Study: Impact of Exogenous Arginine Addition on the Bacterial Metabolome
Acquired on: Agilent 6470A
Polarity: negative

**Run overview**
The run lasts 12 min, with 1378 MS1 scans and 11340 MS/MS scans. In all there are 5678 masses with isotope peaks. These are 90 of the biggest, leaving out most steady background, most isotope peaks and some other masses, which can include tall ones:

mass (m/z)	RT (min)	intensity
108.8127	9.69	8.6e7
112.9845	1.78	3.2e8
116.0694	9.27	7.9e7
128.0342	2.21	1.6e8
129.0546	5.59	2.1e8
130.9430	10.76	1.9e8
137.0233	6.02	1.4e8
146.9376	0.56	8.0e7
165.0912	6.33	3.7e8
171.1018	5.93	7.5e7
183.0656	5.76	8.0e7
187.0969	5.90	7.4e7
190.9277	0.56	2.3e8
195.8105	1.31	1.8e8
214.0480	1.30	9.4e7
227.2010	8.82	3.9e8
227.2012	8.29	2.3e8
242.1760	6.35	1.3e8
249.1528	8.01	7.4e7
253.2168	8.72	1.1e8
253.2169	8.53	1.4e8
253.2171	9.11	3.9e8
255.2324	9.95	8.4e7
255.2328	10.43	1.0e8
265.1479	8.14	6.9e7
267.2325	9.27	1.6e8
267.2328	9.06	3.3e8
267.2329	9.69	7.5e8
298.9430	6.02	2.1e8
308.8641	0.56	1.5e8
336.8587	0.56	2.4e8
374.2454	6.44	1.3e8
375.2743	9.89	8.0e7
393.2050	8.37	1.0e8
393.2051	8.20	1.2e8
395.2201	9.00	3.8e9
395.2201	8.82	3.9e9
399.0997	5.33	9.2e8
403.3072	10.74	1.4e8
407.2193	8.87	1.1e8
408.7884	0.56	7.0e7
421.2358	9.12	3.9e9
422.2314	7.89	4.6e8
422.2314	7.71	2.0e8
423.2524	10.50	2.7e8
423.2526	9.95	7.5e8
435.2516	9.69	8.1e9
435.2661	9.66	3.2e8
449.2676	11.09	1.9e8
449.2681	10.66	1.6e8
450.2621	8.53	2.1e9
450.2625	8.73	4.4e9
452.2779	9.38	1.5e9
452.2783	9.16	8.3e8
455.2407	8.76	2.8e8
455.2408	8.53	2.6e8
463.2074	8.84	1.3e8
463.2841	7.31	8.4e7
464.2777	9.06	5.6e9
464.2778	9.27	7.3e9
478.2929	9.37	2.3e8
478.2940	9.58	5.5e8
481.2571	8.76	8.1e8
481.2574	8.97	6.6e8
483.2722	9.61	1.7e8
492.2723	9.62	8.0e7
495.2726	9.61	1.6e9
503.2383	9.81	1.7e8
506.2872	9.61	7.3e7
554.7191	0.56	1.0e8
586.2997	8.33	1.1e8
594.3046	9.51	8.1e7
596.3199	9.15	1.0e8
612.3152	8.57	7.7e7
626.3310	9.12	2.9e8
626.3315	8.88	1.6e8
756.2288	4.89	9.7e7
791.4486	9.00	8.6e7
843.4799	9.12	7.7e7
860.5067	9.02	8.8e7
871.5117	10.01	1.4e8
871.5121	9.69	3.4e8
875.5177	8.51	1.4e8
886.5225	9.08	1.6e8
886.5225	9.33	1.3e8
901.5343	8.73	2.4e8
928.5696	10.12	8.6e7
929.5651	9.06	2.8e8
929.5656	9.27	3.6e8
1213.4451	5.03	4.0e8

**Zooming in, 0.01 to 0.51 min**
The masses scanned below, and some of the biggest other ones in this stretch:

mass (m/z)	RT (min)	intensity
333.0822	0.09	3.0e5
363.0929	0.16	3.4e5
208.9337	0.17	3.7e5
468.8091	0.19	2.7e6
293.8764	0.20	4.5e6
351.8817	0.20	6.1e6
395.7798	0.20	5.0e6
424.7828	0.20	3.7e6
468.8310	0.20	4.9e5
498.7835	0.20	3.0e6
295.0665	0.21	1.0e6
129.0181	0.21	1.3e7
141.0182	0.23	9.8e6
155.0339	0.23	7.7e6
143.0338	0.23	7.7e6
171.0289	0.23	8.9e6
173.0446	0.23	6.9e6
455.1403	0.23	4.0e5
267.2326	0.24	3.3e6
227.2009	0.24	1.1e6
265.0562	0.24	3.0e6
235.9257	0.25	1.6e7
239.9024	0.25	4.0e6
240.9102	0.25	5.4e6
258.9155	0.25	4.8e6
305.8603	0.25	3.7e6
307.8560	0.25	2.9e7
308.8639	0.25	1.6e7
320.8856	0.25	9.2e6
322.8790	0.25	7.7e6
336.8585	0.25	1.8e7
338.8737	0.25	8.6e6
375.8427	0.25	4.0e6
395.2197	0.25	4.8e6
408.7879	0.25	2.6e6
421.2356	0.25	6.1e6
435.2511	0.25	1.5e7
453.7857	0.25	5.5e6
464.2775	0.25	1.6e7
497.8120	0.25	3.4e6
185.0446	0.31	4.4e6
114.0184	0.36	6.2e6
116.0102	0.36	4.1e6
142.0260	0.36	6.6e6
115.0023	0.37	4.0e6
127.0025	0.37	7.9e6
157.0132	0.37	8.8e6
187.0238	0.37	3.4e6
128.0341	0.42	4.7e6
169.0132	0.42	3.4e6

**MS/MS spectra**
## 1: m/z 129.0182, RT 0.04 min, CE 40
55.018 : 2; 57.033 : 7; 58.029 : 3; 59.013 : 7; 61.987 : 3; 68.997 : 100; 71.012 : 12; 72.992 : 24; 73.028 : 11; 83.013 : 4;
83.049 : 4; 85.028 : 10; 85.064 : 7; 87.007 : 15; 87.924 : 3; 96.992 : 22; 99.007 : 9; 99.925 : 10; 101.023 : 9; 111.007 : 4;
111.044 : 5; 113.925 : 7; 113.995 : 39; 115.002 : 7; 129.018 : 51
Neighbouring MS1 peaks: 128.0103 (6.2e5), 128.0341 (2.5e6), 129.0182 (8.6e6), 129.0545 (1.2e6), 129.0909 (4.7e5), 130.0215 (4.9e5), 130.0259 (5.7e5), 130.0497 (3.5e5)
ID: Ion formula C5H5O4-; adduct and structure open. Estimated probability 0.91.
Peaks: 57.033 C3H5O- (C2O3 lost); 59.013 C2H3O2- (C3H2O2 lost); 68.997 C3HO2- (C2H4O2 lost); 72.992 C2HO3- (C3H4O lost); 73.028 C3H5O2- (C2O2 lost); 83.013 C4H3O2- (CH2O2 lost); 85.028 C4H5O2- (CO2 lost); 87.007 C3H3O3- (C2H2O lost); 96.992 C4HO3- (CH4O lost); 99.007 C4H3O3- (CH2O lost); 101.023 C4H5O3- (CO lost); 113.995 C4H2O4-•; 129.018 C5H5O4- precursor

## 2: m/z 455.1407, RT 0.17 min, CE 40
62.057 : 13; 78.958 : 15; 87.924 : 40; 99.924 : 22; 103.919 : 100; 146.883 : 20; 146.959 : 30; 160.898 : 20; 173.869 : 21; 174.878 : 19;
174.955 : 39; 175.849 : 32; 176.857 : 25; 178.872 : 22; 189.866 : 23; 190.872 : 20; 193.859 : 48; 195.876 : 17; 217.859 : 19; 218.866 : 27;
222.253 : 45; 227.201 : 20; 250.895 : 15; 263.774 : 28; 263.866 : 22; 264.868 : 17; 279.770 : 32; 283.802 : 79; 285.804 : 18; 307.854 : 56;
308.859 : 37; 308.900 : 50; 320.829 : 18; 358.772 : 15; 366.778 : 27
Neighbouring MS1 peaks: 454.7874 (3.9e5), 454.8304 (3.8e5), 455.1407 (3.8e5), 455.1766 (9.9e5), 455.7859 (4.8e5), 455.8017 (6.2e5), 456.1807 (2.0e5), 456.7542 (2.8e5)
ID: Reads as iron adduct ion (Fe2C16H39O7-). Estimated probability 0.52. The spectrum may be mixed.

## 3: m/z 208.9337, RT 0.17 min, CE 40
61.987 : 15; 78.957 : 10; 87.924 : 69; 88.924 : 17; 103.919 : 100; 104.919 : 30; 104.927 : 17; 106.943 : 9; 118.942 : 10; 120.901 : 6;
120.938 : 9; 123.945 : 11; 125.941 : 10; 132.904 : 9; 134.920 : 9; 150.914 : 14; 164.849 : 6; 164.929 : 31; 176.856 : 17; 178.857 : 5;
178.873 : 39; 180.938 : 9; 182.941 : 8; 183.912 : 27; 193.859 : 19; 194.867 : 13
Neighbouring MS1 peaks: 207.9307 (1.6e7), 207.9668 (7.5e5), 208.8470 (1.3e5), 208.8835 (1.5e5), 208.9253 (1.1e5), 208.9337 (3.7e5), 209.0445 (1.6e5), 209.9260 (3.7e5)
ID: Likely inorganic or metal-containing ion. Estimated probability 0.65. The spectrum may be mixed.

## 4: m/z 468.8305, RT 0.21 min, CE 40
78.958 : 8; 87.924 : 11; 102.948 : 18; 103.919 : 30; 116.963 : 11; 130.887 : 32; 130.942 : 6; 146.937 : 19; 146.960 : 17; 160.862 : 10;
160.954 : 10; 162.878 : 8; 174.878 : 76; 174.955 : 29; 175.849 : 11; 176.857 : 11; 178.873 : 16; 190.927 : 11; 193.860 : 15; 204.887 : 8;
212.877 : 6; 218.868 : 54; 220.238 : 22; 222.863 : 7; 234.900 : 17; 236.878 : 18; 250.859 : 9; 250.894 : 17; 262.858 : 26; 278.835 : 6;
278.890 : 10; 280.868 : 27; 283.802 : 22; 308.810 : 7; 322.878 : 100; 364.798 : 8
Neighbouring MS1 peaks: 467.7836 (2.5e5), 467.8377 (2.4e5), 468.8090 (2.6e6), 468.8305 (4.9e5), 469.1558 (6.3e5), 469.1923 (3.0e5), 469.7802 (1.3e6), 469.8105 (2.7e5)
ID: Likely inorganic or metal-containing ion. Estimated probability 0.65. The spectrum may be mixed.

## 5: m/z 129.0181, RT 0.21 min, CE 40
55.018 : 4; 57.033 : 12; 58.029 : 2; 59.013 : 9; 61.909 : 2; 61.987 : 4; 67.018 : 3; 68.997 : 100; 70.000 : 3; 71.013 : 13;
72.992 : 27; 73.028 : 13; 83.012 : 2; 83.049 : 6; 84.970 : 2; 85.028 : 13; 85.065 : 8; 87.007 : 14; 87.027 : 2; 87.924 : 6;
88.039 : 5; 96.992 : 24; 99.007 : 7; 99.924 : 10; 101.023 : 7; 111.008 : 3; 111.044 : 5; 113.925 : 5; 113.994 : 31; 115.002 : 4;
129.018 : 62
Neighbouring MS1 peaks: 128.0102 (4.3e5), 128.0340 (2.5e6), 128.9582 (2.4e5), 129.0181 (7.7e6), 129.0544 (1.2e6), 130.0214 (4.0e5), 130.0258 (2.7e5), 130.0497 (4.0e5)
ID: Ion formula C5H5O4-; adduct and structure open. Estimated probability 0.91.
Peaks: 57.033 C3H5O- (C2O3 lost); 59.013 C2H3O2- (C3H2O2 lost); 68.997 C3HO2- (C2H4O2 lost); 71.013 C3H3O2- (C2H2O2 lost); 72.992 C2HO3- (C3H4O lost); 73.028 C3H5O2- (C2O2 lost); 85.028 C4H5O2- (CO2 lost); 87.007 C3H3O3- (C2H2O lost); 96.992 C4HO3- (CH4O lost); 99.007 C4H3O3- (CH2O lost); 101.023 C4H5O3- (CO lost); 113.994 C4H2O4-•; 129.018 C5H5O4- precursor

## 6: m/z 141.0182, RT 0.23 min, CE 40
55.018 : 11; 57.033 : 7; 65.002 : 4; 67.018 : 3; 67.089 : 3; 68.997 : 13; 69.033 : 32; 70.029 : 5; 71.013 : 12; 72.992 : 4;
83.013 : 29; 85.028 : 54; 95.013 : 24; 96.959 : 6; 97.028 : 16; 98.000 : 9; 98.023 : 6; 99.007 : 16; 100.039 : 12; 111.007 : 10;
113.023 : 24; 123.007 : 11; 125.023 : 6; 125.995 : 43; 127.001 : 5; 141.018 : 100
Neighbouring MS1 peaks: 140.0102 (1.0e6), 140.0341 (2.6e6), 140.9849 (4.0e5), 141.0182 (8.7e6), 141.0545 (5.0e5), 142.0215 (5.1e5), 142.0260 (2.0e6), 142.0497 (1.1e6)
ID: Ion formula C6H5O4-; adduct and structure open. Estimated probability 1.00.
Peaks: 55.018 C3H3O- (C3H2O3 lost); 57.033 C3H5O- (C3O3 lost); 65.002 C4HO- (C2H4O3 lost); 67.018 C4H3O- (C2H2O3 lost); 68.997 C3HO2- (C3H4O2 lost); 69.033 C4H5O- (C2O3 lost); 71.013 C3H3O2- (C3H2O2 lost); 72.992 C2HO3- (C4H4O lost); 83.013 C4H3O2- (C2H2O2 lost); 85.028 C4H5O2- (C2O2 lost); 95.013 C5H3O2- (CH2O2 lost); 97.028 C5H5O2- (CO2 lost); 98.000 C4H2O3-•; 99.007 C4H3O3- (C2H2O lost); 111.007 C5H3O3- (CH2O lost); 113.023 C5H5O3- (CO lost); 141.018 C6H5O4- precursor

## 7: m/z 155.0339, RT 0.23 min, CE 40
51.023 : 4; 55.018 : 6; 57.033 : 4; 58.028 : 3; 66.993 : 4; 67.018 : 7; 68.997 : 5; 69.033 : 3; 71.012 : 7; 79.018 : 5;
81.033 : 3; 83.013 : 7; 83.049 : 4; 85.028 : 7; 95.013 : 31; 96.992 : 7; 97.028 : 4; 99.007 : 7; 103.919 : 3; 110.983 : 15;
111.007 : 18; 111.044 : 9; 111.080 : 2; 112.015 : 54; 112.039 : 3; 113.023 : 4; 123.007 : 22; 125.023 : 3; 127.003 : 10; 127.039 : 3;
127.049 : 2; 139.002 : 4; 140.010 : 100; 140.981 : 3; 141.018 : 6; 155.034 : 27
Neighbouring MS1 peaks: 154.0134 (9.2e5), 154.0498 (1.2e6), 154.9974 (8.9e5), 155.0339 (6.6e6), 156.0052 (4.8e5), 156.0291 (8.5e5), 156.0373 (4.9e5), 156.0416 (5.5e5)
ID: Ion formula C7H7O4-; adduct and structure open. Estimated probability 0.92.
Peaks: 55.018 C3H3O-; 57.033 C3H5O- (C4H2O3 lost); 67.018 C4H3O- (C3H4O3 lost); 68.997 C3HO2- (C4H6O2 lost); 71.012 C3H3O2- (C4H4O2 lost); 79.018 C5H3O- (C2H4O3 lost); 83.013 C4H3O2- (C3H4O2 lost); 85.028 C4H5O2- (C3H2O2 lost); 95.013 C5H3O2- (C2H4O2 lost); 96.992 C4HO3- (C3H6O lost); 99.007 C4H3O3- (C3H4O lost); 111.007 C5H3O3- (C2H4O lost); 111.044 C6H7O2- (CO2 lost); 112.015 C5H4O3-•; 127.003 C5H3O4- (C2H4 lost); 140.010 C6H4O4-•; 141.018 C6H5O4- (CH2 lost); 155.034 C7H7O4- precursor

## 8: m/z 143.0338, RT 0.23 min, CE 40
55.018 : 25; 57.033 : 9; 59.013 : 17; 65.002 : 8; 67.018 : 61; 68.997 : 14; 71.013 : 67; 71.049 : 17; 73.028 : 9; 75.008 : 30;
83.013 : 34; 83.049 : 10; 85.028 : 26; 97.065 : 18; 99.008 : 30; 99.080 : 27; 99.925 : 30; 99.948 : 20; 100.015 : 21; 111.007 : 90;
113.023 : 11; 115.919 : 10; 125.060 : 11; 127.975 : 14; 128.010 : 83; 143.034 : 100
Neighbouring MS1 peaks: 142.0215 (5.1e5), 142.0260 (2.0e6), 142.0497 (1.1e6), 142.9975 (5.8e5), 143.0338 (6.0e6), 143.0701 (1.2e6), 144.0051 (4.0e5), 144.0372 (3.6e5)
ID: Ion formula C6H7O4-; adduct and structure open. Estimated probability 0.91.
Peaks: 55.018 C3H3O- (C3H4O3 lost); 59.013 C2H3O2- (C4H4O2 lost); 67.018 C4H3O- (C2H4O3 lost); 68.997 C3HO2- (C3H6O2 lost); 71.013 C3H3O2- (C3H4O2 lost); 71.049 C4H7O- (C2O3 lost); 73.028 C3H5O2- (C3H2O2 lost); 75.008 C2H3O3- (C4H4O lost); 83.013 C4H3O2- (C2H4O2 lost); 85.028 C4H5O2- (C2H2O2 lost); 99.008 C4H3O3- (C2H4O lost); 111.007 C5H3O3- (CH4O lost); 128.010 C5H4O4-•; 143.034 C6H7O4- precursor

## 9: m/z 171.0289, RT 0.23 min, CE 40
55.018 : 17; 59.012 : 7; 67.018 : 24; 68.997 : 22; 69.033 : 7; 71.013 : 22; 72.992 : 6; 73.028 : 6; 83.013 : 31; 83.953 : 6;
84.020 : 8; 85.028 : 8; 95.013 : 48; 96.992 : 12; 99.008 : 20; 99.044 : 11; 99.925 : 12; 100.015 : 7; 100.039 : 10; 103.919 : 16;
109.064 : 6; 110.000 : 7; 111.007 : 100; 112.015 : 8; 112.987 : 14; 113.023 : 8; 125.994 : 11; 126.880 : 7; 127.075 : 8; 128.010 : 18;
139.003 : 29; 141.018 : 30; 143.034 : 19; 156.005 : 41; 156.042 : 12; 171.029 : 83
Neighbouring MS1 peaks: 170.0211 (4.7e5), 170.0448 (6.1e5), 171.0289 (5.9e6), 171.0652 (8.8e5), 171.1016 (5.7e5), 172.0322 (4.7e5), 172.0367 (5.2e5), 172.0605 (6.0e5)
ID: Ion formula C7H7O5-; adduct and structure open. Estimated probability 0.91.
Peaks: 55.018 C3H3O-; 59.012 C2H3O2-; 67.018 C4H3O-; 68.997 C3HO2-; 69.033 C4H5O-; 71.013 C3H3O2-; 72.992 C2HO3- (C5H6O2 lost); 73.028 C3H5O2- (C4H2O3 lost); 83.013 C4H3O2- (C3H4O3 lost); 85.028 C4H5O2- (C3H2O3 lost); 95.013 C5H3O2- (C2H4O3 lost); 96.992 C4HO3- (C3H6O2 lost); 99.008 C4H3O3- (C3H4O2 lost); 99.044 C5H7O2- (C2O3 lost); 111.007 C5H3O3- (C2H4O2 lost); 112.987 C4HO4- (C3H6O lost); 113.023 C5H5O3- (C2H2O2 lost); 128.010 C5H4O4-•; 141.018 C6H5O4- (CH2O lost); 143.034 C6H7O4- (CO lost); 156.005 C6H4O5-•; 171.029 C7H7O5- precursor

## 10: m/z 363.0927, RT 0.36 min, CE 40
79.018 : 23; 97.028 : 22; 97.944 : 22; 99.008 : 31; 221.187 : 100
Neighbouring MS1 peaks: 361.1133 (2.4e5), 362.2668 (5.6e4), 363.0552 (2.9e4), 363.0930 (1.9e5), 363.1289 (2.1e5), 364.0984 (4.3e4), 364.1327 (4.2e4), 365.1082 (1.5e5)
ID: No confident formula. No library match. The spectrum may be mixed.

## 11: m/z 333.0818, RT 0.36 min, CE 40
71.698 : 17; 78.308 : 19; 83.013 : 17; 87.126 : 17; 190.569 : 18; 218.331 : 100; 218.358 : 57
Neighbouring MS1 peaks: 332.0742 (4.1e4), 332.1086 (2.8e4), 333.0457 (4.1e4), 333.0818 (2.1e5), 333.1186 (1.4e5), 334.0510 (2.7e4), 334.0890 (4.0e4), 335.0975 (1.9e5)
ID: Best ion formula, uncertain: C11H18NaO10-. This ion alone may not settle the call. Much of the strong signal is not assigned to this ion.

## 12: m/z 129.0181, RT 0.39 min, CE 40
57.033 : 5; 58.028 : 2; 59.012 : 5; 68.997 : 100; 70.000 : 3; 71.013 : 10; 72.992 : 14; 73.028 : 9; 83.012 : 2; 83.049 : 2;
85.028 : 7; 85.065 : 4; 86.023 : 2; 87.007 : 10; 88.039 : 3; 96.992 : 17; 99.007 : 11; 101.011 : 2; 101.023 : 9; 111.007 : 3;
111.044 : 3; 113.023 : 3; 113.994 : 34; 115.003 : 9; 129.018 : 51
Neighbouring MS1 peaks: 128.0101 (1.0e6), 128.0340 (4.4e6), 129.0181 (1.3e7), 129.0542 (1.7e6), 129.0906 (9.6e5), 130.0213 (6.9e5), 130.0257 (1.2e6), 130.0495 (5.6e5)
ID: Ion formula C5H5O4-; adduct and structure open. Estimated probability 0.91.
Peaks: 57.033 C3H5O- (C2O3 lost); 59.012 C2H3O2- (C3H2O2 lost); 68.997 C3HO2- (C2H4O2 lost); 71.013 C3H3O2- (C2H2O2 lost); 72.992 C2HO3- (C3H4O lost); 73.028 C3H5O2- (C2O2 lost); 85.028 C4H5O2- (CO2 lost); 87.007 C3H3O3- (C2H2O lost); 96.992 C4HO3- (CH4O lost); 99.007 C4H3O3- (CH2O lost); 101.023 C4H5O3- (CO lost); 113.994 C4H2O4-•; 115.003 C4H3O4- (CH2 lost); 129.018 C5H5O4- precursor

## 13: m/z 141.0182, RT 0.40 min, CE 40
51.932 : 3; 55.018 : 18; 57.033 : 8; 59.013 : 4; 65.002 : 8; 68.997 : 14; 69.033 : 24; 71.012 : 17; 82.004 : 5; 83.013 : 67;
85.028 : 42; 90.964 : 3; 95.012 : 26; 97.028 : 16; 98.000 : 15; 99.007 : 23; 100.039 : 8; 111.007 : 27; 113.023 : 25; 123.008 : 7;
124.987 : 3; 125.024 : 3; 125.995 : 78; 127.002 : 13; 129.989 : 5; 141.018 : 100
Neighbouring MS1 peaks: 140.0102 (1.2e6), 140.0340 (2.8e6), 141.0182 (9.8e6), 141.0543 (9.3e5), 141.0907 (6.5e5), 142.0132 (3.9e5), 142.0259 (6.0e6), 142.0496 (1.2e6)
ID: Ion formula C6H5O4-; adduct and structure open. Estimated probability 1.00.
Peaks: 57.033 C3H5O- (C3O3 lost); 59.013 C2H3O2- (C4H2O2 lost); 68.997 C3HO2- (C3H4O2 lost); 69.033 C4H5O- (C2O3 lost); 71.012 C3H3O2- (C3H2O2 lost); 83.013 C4H3O2- (C2H2O2 lost); 85.028 C4H5O2- (C2O2 lost); 95.012 C5H3O2- (CH2O2 lost); 97.028 C5H5O2- (CO2 lost); 98.000 C4H2O3-•; 99.007 C4H3O3- (C2H2O lost); 111.007 C5H3O3- (CH2O lost); 113.023 C5H5O3- (CO lost); 127.002 C5H3O4- (CH2 lost); 141.018 C6H5O4- precursor

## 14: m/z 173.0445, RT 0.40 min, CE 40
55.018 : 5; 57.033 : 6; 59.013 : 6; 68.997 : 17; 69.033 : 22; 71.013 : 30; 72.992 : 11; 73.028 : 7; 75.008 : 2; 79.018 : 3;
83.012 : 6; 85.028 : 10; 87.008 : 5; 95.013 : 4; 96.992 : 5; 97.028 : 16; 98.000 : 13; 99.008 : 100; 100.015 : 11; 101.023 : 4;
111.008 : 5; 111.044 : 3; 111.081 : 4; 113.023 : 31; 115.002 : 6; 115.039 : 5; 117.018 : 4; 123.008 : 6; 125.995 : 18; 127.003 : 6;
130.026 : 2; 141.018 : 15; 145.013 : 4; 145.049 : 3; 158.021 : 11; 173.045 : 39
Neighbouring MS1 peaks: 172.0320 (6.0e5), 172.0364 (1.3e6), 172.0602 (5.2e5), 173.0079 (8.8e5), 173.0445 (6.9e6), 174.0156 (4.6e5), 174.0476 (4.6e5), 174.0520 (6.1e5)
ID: Best ion formula, uncertain: C7H9O5-. Estimated probability 0.75.
Peaks: 55.018 C3H3O-; 57.033 C3H5O-; 59.013 C2H3O2-; 68.997 C3HO2-; 69.033 C4H5O-; 71.013 C3H3O2-; 72.992 C2HO3-; 73.028 C3H5O2-; 83.012 C4H3O2- (C3H6O3 lost); 85.028 C4H5O2- (C3H4O3 lost); 87.008 C3H3O3- (C4H6O2 lost); 95.013 C5H3O2- (C2H6O3 lost); 96.992 C4HO3- (C3H8O2 lost); 97.028 C5H5O2- (C2H4O3 lost); 98.000 C4H2O3-•; 99.008 C4H3O3- (C3H6O2 lost); 101.023 C4H5O3- (C3H4O2 lost); 111.008 C5H3O3- (C2H6O2 lost); 113.023 C5H5O3- (C2H4O2 lost); 115.002 C4H3O4- (C3H6O lost); 115.039 C5H7O3- (C2H2O2 lost); 117.018 C4H5O4- (C3H4O lost); 127.003 C5H3O4- (C2H6O lost); 141.018 C6H5O4- (CH4O lost); 158.021 C6H6O5-•; 173.045 C7H9O5- precursor

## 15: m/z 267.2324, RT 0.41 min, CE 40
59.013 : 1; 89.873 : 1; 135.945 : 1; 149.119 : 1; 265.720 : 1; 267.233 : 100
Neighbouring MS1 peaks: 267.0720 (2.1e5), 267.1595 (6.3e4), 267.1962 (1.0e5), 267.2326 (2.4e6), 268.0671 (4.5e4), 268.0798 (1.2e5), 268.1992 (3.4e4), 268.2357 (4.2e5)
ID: Best ion formula, uncertain: C17H31O2-.

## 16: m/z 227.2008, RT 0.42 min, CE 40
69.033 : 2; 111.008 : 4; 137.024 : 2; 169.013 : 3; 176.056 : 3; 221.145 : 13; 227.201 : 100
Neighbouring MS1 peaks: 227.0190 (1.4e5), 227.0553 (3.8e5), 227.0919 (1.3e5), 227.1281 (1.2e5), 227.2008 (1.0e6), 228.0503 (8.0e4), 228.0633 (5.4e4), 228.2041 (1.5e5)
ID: Best ion formula, uncertain: C14H27O2-.

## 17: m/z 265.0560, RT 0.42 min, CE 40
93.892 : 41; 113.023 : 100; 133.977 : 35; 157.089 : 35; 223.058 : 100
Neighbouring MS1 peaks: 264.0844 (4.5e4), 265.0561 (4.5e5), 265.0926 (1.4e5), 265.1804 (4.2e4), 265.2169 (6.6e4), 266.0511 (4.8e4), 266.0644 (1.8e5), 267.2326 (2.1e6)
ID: Best ion formula, uncertain: C9H13O9-.

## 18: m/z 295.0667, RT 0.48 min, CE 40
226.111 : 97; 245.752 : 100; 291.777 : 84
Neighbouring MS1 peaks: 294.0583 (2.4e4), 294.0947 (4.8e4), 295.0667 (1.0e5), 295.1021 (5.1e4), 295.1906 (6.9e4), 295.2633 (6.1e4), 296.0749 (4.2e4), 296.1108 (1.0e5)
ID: Best ion formula, uncertain: C10H15O10-. This ion alone may not settle the call. The spectrum may be mixed.

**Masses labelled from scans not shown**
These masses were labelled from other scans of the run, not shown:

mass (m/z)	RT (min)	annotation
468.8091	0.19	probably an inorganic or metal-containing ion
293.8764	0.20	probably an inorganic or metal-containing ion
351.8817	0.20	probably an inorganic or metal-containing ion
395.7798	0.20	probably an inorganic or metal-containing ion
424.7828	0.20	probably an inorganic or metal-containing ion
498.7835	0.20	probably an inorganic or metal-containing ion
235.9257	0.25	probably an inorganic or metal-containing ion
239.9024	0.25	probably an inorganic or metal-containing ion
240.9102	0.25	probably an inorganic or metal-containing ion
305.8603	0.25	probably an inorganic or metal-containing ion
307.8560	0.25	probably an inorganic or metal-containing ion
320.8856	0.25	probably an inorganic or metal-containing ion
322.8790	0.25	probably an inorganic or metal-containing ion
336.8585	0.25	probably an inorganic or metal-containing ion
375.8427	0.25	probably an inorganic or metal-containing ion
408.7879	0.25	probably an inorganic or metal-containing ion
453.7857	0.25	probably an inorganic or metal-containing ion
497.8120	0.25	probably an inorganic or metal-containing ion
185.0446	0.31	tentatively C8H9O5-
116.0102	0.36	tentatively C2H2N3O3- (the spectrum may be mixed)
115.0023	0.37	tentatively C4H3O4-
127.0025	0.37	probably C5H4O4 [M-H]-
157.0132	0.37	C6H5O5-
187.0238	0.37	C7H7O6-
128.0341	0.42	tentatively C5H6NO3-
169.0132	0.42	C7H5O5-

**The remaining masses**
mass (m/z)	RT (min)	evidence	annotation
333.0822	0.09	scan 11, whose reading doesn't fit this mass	no label
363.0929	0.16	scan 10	no label
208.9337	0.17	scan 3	probably an inorganic or metal-containing ion
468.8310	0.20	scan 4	probably an inorganic or metal-containing ion
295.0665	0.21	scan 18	tentatively C10H15O10- (the spectrum may be mixed)
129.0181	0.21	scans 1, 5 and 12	C5H5O4-
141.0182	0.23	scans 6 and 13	C6H5O4-
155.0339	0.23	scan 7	C7H7O4-
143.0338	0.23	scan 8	C6H7O4-
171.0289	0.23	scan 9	C7H7O5-
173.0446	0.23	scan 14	tentatively C7H9O5-
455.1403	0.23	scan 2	probably an iron adduct ion
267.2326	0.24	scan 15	tentatively C17H31O2-
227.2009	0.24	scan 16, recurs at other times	tentatively C14H27O2- (perhaps background, or a peak's tail)
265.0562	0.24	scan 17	tentatively C9H13O9-
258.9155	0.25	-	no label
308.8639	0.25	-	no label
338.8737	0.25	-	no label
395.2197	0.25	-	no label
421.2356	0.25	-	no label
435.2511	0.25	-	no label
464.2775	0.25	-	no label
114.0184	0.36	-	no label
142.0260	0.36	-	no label